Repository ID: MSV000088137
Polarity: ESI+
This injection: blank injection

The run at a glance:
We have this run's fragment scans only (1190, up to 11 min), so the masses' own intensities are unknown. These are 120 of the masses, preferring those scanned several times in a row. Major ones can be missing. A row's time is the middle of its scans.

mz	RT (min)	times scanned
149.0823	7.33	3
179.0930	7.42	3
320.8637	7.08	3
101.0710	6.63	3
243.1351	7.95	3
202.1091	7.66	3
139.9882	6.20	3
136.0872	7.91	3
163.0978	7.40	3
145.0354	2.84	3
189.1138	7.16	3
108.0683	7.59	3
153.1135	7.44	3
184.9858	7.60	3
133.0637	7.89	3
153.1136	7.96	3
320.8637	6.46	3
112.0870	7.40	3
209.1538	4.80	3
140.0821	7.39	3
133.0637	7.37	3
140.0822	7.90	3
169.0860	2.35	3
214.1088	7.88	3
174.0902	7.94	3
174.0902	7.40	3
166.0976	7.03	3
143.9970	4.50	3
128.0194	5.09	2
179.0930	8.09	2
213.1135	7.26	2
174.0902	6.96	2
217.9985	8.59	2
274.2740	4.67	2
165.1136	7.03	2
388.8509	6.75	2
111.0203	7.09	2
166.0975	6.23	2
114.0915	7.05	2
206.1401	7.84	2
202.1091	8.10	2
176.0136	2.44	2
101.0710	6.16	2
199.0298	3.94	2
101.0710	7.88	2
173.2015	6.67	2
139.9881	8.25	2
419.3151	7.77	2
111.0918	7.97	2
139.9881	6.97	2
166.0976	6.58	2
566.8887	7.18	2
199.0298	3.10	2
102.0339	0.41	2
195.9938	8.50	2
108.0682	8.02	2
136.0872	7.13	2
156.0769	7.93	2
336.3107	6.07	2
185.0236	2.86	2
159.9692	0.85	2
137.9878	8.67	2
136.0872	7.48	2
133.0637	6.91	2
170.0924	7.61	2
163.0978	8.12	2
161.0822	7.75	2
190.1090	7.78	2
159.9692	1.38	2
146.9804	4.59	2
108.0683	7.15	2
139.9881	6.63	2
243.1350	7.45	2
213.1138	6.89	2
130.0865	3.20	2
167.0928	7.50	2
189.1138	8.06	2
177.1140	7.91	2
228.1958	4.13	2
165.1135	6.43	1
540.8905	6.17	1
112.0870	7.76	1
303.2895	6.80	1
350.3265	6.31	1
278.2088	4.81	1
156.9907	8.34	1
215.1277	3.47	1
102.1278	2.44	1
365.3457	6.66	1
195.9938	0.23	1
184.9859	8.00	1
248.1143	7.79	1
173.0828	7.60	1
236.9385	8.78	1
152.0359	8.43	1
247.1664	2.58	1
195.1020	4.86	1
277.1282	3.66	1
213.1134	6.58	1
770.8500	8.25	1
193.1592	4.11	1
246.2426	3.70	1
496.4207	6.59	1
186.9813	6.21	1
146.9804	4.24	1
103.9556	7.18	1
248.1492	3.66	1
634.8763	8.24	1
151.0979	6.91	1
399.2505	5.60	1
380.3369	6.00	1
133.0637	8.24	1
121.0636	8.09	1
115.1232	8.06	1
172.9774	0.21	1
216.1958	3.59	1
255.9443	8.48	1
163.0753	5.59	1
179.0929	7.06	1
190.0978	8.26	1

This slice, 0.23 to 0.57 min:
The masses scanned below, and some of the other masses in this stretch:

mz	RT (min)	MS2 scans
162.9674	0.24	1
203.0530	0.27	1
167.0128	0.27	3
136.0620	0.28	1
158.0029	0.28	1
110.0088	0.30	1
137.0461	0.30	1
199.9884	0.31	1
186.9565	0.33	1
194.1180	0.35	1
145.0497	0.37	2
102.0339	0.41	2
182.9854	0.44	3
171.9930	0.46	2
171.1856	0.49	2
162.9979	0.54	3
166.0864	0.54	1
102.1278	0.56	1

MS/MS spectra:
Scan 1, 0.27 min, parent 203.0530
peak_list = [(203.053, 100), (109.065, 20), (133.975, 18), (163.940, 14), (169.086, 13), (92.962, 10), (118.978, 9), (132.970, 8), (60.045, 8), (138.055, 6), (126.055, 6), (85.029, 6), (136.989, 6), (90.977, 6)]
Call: Tentative composition C6H12NaO6+. This scan alone may not settle the call.

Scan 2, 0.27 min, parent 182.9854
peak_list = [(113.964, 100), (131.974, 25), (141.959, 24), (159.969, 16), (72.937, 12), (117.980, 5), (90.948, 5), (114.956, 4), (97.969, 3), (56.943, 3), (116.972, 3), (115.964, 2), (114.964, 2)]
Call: Likely inorganic or metal-containing ion.

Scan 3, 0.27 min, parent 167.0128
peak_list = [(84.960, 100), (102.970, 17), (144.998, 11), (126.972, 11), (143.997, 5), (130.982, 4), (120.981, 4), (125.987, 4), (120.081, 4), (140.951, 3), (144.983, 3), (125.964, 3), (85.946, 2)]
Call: Likely inorganic or metal-containing ion.

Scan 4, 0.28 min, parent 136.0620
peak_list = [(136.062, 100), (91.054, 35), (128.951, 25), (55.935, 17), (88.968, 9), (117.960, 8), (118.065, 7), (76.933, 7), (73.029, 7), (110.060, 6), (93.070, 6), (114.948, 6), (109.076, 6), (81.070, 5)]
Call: Tentative composition C5H6N5+.

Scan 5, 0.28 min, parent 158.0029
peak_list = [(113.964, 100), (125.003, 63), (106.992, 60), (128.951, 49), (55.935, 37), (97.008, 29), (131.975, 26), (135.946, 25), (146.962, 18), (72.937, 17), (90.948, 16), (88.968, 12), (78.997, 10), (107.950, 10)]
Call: Likely inorganic or metal-containing ion.

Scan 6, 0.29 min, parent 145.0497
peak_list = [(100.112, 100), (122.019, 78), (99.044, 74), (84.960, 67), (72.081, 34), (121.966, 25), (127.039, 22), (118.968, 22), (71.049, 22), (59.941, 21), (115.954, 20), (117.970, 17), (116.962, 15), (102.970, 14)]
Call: The ion is C6H9O4+. Much of the strong signal is not assigned to this ion.

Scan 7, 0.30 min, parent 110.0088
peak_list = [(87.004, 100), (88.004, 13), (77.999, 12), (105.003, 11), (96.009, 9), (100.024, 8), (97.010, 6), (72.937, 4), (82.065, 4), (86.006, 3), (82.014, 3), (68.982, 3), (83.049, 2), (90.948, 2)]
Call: Likely magnesium adduct ion: MgC3H4NO2+.

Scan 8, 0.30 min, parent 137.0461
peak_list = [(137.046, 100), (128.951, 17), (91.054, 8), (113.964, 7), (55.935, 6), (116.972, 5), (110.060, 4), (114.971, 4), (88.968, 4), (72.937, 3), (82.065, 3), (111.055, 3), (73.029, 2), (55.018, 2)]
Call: Likely formula C5H4N4O ([M+H]+, ion C5H5N4O+).

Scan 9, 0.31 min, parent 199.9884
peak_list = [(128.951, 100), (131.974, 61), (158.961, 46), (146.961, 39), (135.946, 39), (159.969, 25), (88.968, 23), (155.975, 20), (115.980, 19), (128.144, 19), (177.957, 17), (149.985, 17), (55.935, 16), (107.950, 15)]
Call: Likely inorganic or metal-containing ion.

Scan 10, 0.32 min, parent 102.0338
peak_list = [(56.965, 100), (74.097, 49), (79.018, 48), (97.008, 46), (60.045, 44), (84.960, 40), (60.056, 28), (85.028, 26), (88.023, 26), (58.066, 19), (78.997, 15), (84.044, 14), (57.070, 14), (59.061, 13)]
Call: Unknown.

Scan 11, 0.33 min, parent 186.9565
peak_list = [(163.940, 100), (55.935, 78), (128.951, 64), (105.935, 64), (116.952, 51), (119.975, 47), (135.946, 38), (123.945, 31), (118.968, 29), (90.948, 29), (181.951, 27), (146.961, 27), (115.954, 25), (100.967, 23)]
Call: Likely inorganic or metal-containing ion.

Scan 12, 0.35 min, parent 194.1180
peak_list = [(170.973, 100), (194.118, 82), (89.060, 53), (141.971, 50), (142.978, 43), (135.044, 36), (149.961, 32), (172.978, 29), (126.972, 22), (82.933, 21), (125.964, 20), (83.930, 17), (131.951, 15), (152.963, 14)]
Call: Tentative composition C11H16NO2+. This scan alone may not settle the call. Much of the strong signal is not assigned to this ion.

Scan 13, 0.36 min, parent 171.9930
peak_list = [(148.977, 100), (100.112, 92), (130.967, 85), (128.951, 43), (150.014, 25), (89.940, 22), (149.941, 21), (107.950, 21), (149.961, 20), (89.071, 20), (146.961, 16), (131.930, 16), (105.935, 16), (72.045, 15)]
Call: Likely inorganic or metal-containing ion.

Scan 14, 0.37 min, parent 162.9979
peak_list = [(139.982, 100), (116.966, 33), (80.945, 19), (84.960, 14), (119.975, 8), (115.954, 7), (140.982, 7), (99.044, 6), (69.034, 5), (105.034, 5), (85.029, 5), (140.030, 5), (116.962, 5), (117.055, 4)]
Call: Likely inorganic or metal-containing ion.

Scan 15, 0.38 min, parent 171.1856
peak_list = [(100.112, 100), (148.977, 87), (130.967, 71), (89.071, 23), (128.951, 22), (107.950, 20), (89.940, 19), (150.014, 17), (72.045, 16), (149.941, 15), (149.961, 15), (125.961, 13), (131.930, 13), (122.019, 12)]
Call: Likely formula C10H22N2 ([M+H]+, ion C10H23N2+). Much of the strong signal is not assigned to this ion.

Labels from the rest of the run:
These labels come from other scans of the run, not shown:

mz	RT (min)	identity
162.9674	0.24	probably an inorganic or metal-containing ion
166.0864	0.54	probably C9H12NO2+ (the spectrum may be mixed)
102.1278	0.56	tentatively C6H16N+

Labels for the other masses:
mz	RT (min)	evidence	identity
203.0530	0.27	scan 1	tentatively C6H12NaO6+
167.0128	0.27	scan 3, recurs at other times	probably an inorganic or metal-containing ion (perhaps background, or a peak's tail)
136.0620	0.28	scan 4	tentatively C5H6N5+
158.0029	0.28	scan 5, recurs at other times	probably an inorganic or metal-containing ion (perhaps background, or a peak's tail)
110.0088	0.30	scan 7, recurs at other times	probably a magnesium adduct ion (perhaps background, or a peak's tail)
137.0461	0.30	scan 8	probably C5H4N4O [M+H]+
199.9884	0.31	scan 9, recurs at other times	probably an inorganic or metal-containing ion (perhaps background, or a peak's tail)
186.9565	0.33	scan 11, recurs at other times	probably an inorganic or metal-containing ion (perhaps background, or a peak's tail)
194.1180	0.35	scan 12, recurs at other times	tentatively C11H16NO2+ (the spectrum may be mixed) (perhaps background, or a peak's tail)
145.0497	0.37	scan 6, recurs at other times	probably C6H9O4+ (the spectrum may be mixed) (perhaps background, or a peak's tail)
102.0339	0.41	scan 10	unknown
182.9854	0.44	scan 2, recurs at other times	probably an inorganic or metal-containing ion (perhaps background, or a peak's tail)
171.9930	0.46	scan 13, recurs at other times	probably an inorganic or metal-containing ion (perhaps background, or a peak's tail)
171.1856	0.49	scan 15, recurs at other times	probably C10H22N2 [M+H]+ (the spectrum may be mixed) (perhaps background, or a peak's tail)
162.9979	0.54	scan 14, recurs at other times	probably an inorganic or metal-containing ion (perhaps background, or a peak's tail)